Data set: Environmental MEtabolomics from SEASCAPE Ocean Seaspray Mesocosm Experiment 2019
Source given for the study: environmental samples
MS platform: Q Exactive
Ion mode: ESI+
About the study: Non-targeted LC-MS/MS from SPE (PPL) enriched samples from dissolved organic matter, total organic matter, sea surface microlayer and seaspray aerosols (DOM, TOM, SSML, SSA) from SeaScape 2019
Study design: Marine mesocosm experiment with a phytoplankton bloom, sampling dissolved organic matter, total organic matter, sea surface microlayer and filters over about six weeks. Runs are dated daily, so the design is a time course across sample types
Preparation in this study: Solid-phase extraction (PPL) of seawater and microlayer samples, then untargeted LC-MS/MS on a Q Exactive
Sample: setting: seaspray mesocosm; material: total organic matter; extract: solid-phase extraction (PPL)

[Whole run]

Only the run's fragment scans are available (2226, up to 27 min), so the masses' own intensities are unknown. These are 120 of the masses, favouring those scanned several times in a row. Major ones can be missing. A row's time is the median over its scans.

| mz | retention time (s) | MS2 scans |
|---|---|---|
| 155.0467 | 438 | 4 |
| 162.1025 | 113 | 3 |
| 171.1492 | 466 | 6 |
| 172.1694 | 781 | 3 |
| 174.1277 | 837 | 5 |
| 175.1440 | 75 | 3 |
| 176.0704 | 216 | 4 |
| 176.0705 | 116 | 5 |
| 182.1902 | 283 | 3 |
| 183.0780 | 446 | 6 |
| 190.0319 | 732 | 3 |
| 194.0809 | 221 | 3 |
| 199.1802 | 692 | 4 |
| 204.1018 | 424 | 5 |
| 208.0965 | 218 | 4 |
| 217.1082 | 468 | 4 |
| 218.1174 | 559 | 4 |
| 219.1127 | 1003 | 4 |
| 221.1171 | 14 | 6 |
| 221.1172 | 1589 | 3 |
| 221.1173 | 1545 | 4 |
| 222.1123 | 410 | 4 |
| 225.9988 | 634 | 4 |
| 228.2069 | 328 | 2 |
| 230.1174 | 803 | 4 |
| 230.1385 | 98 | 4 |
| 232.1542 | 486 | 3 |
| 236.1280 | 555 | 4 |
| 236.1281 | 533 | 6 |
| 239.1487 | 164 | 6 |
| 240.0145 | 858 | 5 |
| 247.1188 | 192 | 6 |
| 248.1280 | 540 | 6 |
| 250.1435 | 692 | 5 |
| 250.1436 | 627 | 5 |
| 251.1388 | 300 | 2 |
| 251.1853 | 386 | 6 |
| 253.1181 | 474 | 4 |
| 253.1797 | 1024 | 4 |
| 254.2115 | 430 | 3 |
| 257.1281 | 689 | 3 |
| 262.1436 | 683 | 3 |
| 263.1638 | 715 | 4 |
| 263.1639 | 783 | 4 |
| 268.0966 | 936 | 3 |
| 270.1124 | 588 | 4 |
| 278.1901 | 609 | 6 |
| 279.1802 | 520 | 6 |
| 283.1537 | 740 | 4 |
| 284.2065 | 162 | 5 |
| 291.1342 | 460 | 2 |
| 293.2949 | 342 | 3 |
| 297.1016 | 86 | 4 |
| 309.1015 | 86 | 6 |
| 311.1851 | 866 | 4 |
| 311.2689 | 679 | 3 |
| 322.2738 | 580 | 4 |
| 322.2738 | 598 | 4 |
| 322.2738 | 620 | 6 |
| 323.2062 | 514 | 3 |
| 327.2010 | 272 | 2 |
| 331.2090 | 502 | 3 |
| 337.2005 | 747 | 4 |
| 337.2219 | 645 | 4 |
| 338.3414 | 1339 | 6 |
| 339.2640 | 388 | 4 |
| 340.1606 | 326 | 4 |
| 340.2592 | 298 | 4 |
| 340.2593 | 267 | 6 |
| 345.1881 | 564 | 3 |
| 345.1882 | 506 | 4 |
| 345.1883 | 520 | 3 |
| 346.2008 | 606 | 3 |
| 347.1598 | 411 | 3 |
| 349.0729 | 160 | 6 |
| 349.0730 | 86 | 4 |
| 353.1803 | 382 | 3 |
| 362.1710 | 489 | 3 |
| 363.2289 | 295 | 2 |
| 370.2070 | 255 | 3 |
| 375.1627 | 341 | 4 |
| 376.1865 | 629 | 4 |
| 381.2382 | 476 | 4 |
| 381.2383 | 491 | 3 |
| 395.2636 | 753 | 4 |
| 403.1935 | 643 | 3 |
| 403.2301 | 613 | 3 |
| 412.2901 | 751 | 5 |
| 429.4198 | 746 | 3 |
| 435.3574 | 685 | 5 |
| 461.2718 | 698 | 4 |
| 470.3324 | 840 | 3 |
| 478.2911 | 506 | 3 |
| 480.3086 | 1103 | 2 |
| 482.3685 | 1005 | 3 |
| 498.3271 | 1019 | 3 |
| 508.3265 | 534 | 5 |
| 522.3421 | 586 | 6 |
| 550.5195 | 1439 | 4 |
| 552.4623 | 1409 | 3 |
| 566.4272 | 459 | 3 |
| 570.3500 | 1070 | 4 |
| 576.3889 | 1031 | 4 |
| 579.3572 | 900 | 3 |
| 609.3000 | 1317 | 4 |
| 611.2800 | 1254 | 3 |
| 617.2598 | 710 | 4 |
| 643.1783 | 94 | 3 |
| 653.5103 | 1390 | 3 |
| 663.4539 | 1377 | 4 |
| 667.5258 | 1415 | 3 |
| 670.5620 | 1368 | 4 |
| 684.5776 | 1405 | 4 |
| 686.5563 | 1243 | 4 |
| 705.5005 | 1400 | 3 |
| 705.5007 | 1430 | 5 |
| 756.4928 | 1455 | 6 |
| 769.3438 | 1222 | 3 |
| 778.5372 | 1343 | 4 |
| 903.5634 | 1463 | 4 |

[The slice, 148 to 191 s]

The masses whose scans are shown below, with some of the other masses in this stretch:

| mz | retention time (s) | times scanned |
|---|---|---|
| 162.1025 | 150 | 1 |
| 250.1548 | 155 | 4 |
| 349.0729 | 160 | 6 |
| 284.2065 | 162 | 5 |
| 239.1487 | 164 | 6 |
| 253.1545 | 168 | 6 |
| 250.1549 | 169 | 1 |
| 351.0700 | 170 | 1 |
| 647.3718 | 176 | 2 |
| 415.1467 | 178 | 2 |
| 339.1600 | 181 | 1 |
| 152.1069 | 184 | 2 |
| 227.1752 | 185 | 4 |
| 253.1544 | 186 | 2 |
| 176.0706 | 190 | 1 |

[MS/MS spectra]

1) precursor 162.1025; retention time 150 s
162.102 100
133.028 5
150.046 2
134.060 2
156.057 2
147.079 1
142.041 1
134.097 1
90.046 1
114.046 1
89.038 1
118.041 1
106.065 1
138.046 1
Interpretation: By mass alone: 134.097 C9H12N+, 106.065 C7H8N+, 89.038 C7H5+.

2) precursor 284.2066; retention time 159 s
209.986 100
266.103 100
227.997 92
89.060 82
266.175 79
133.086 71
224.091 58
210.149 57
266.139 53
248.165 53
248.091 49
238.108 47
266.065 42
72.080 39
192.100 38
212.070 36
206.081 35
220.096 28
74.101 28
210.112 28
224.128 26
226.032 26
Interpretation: Best ion formula, uncertain: C12H30NO6+. This scan alone may not settle the call.

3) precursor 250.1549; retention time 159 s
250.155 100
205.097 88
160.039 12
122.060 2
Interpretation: Best ion formula, uncertain: C13H20N3O2+. Estimated probability 0.64.
Annotated peaks: m/z 205.097 C11H13N2O2+ (C2H7N lost); m/z 250.155 precursor

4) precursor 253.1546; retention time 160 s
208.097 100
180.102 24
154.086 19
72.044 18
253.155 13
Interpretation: C13H21N2O3+; most likely C13H20N2O3 as [M+H]+. No structure assigned. Estimated probability 0.76.
Structure candidates for C13H20N2O3 [M+H]+, most likely first: COc1ccc(OC(=O)N(C)C)c(CN(C)C)c1 (0.06); COc1ccc(CN(C)C)c(OC(=O)N(C)C)c1 (0.04); something else (0.90)
Annotated peaks: m/z 72.044 C3H6NO+; m/z 154.086 C8H12NO2+ (C5H9NO lost); m/z 180.102 C10H14NO2+ (C3H7NO lost); m/z 208.097 C11H14NO3+ (C2H7N lost); m/z 253.155 precursor

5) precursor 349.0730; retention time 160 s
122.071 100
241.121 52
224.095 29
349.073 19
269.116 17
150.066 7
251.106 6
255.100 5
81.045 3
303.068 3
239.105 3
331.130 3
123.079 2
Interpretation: Mass differences fit SO3 to 269.116. By mass alone: 122.071 C6H8N3+.

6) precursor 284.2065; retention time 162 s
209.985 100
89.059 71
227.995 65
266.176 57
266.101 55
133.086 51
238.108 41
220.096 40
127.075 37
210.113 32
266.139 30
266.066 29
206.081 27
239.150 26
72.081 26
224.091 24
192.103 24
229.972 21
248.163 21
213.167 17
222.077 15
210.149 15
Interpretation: Composition C12H30NO6+; not identified further. This scan alone may not settle the call.

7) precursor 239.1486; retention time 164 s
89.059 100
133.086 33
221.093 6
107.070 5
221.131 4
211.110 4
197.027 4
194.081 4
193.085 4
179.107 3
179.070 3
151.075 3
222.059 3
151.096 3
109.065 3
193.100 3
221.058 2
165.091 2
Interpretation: Likely pentaethylene glycol, OCCOCCOCCOCCOCCO (C10H22O6, [M+H]+). Estimated probability 0.85. Likely class: Organooxygen compounds.
Structure candidates for C10H22O6 [M+H]+, most likely first: pentaethylene glycol, OCCOCCOCCOCCOCCO (0.85); something else (0.15)
Annotated peaks: m/z 89.059 C4H9O2+ (piece *CCOCCO); m/z 107.070 C4H11O3+ (piece *OCCOCCO); m/z 133.086 C6H13O3+ (piece *CCOCCOCCO)

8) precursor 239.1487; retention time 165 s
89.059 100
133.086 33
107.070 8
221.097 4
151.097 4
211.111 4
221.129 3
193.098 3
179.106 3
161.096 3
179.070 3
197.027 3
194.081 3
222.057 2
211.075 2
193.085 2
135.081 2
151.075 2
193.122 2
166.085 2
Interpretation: Likely pentaethylene glycol, OCCOCCOCCOCCOCCO (C10H22O6, [M+H]+). Estimated probability 0.86. Likely class: Organooxygen compounds.
Structure candidates for C10H22O6 [M+H]+, most likely first: pentaethylene glycol, OCCOCCOCCOCCOCCO (0.86); something else (0.14)
Annotated peaks: m/z 89.059 C4H9O2+ (piece *CCOCCO); m/z 107.070 C4H11O3+ (piece *OCCOCCO); m/z 133.086 C6H13O3+ (piece *CCOCCOCCO)

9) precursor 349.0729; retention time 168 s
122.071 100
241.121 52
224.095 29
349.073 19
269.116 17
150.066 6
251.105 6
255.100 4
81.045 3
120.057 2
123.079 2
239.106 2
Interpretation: Mass differences fit SO3 to 269.116. By mass alone: 122.071 C6H8N3+. Tentative formulas, best first: C12H18ClN4O4S+ 0.14.

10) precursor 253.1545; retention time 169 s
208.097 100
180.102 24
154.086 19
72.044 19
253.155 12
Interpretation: C13H21N2O3+; most likely C13H20N2O3 as [M+H]+. No structure assigned. Estimated probability 0.76.
Structure candidates for C13H20N2O3 [M+H]+, most likely first: COc1ccc(OC(=O)N(C)C)c(CN(C)C)c1 (0.06); COc1ccc(CN(C)C)c(OC(=O)N(C)C)c1 (0.04); something else (0.90)
Annotated peaks: m/z 72.044 C3H6NO+; m/z 154.086 C8H12NO2+ (C5H9NO lost); m/z 180.102 C10H14NO2+ (C3H7NO lost); m/z 208.097 C11H14NO3+ (C2H7N lost); m/z 253.155 precursor

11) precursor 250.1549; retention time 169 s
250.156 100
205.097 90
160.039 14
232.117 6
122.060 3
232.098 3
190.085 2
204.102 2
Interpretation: Mass differences fit C2H7N to 205.097. Tentative formulas, best first: C13H20N3O2+ 0.43.

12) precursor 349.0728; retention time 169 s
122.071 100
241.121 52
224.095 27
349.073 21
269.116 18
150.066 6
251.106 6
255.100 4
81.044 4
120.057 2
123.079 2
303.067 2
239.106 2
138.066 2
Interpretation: Mass differences fit SO3 to 269.116. By mass alone: 122.071 C6H8N3+. Tentative formulas, best first: C12H18ClN4O4S+ 0.18.

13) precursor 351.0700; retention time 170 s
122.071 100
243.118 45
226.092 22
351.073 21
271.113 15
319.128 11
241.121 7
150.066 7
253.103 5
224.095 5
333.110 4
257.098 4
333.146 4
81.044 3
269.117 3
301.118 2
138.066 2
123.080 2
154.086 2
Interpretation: Mass differences fit SO3 to 271.113. By mass alone: 122.071 C6H8N3+.

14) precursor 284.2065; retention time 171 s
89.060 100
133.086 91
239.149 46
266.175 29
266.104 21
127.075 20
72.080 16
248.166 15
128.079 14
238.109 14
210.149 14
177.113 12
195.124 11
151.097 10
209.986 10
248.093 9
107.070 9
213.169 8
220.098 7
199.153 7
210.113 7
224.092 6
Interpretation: C12H30NO6+; most likely C12H26O6 as [M+NH4]+. No structure assigned. Estimated probability 0.87. Likely class: Organooxygen compounds.
Structure candidates for C12H26O6 [M+NH4]+, most likely first: 3,6,9,12,15-Pentaoxaheptadecan-1-ol, CCOCCOCCOCCOCCOCCO (0.41); something else (0.59)
Annotated peaks: m/z 89.060 C4H9O2+; m/z 107.070 C4H11O3+; m/z 127.075 C7H11O2+; m/z 133.086 C6H13O3+; m/z 151.097 C6H15O4+; m/z 239.149 C10H23O6+ (C2H7N lost)

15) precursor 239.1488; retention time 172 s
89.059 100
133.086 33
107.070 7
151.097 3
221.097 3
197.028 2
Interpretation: Likely pentaethylene glycol, OCCOCCOCCOCCOCCO (C10H22O6, [M+H]+). Estimated probability 0.89.
Structure candidates for C10H22O6 [M+H]+, most likely first: pentaethylene glycol, OCCOCCOCCOCCOCCO (0.89); something else (0.11)
Annotated peaks: m/z 89.059 C4H9O2+ (piece *CCOCCO); m/z 107.070 C4H11O3+ (piece *OCCOCCO); m/z 133.086 C6H13O3+ (piece *CCOCCOCCO)

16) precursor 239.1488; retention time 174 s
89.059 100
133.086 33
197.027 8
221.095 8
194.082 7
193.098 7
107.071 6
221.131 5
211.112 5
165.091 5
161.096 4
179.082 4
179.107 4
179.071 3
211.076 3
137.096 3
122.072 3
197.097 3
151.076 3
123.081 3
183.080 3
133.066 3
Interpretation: Tentatively pentaethylene glycol, OCCOCCOCCOCCOCCO or a related isomer (C10H22O6, [M+H]+). Estimated probability 0.65. Likely class: Organooxygen compounds.
Structure candidates for C10H22O6 [M+H]+, most likely first: pentaethylene glycol, OCCOCCOCCOCCOCCO (0.43); something else (0.57)
Annotated peaks: m/z 89.059 C4H9O2+; m/z 107.071 C4H11O3+; m/z 133.086 C6H13O3+

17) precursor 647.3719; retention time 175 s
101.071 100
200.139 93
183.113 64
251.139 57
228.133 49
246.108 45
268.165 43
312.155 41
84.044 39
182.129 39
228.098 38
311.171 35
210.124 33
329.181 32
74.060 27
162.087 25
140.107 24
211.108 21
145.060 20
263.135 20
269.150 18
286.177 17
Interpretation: By mass alone: 145.060 C5H9N2O3+, 140.107 C8H14NO+, 101.071 C4H9N2O+, 84.044 C4H6NO+, 74.060 C3H8NO+.

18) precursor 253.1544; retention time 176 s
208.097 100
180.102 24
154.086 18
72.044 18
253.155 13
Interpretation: C13H21N2O3+; most likely C13H20N2O3 as [M+H]+. No structure assigned. Estimated probability 0.76.
Structure candidates for C13H20N2O3 [M+H]+, most likely first: COc1ccc(OC(=O)N(C)C)c(CN(C)C)c1 (0.06); COc1ccc(CN(C)C)c(OC(=O)N(C)C)c1 (0.04); something else (0.90)
Annotated peaks: m/z 72.044 C3H6NO+; m/z 154.086 C8H12NO2+ (C5H9NO lost); m/z 180.102 C10H14NO2+ (C3H7NO lost); m/z 208.097 C11H14NO3+ (C2H7N lost); m/z 253.155 precursor

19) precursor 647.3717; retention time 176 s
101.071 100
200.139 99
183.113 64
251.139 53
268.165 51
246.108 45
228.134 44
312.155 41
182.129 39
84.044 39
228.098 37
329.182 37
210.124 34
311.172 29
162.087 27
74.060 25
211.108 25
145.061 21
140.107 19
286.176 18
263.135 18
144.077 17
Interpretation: By mass alone: 145.061 C5H9N2O3+, 144.077 C5H10N3O2+, 140.107 C8H14NO+, 101.071 C4H9N2O+, 84.044 C4H6NO+, 74.060 C3H8NO+.

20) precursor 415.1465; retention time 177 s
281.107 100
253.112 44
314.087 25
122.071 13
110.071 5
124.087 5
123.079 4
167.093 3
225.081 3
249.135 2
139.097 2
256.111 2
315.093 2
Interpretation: By mass alone: 122.071 C6H8N3+. Tentative formulas, best first: C17H27N4O4S2+ 0.28.

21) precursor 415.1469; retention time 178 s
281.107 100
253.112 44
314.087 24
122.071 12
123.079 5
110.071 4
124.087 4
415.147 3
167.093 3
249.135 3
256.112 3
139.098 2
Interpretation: By mass alone: 122.071 C6H8N3+. Tentative formulas, best first: C17H27N4O4S2+ 0.50.

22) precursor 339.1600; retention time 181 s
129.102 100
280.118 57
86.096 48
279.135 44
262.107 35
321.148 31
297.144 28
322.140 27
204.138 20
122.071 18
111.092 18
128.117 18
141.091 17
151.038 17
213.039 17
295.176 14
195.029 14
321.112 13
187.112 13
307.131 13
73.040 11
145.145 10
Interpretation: Mass differences fit H2O to 321.148. By mass alone: 145.145 C6H17N4+, 141.091 C8H13O2+, 129.102 C6H13N2O+, 122.071 C6H8N3+, 111.092 C6H11N2+, 86.096 C5H12N+, 73.040 C2H5N2O+.

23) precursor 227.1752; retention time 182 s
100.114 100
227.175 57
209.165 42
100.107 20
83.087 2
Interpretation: Composition C12H23N2O2+; not identified further. This scan alone may not settle the call. Much of the strong signal is not assigned to this ion.

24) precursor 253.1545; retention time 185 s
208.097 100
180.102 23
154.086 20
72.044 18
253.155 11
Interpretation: C13H21N2O3+; most likely C13H20N2O3 as [M+H]+. No structure assigned. Estimated probability 0.76.
Structure candidates for C13H20N2O3 [M+H]+, most likely first: COc1ccc(OC(=O)N(C)C)c(CN(C)C)c1 (0.06); COc1ccc(CN(C)C)c(OC(=O)N(C)C)c1 (0.04); something else (0.90)
Annotated peaks: m/z 72.044 C3H6NO+; m/z 154.086 C8H12NO2+ (C5H9NO lost); m/z 180.102 C10H14NO2+ (C3H7NO lost); m/z 208.097 C11H14NO3+ (C2H7N lost); m/z 253.155 precursor

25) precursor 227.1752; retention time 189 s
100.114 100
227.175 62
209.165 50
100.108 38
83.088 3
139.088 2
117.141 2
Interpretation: Composition C12H23N2O2+; not identified further. This scan alone may not settle the call. Much of the strong signal is not assigned to this ion.

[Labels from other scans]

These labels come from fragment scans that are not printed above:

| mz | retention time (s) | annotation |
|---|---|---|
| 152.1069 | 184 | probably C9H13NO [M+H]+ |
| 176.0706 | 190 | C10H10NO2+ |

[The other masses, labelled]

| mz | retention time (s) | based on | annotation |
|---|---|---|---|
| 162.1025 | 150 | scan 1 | not assigned |
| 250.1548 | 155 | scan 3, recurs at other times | tentatively C13H20N3O2+ (perhaps background, or a peak's tail) |
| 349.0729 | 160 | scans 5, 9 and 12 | not assigned |
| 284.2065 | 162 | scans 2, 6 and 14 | probably C12H26O6 [M+NH4]+ |
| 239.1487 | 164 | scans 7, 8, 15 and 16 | likely pentaethylene glycol, C10H22O6 [M+H]+, usually a lab contaminant |
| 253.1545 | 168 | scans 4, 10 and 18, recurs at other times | probably C13H20N2O3 [M+H]+ (perhaps background, or a peak's tail) |
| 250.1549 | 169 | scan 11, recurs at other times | not assigned (perhaps background, or a peak's tail) |
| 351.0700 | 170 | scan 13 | not assigned |
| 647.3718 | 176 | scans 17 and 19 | not assigned |
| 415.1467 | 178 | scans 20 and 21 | not assigned |
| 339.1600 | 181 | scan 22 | not assigned |
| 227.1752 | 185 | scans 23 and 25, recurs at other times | probably C12H23N2O2+ (the spectrum may be mixed) (perhaps background, or a peak's tail) |
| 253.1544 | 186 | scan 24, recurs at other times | probably C13H20N2O3 [M+H]+ (perhaps background, or a peak's tail) |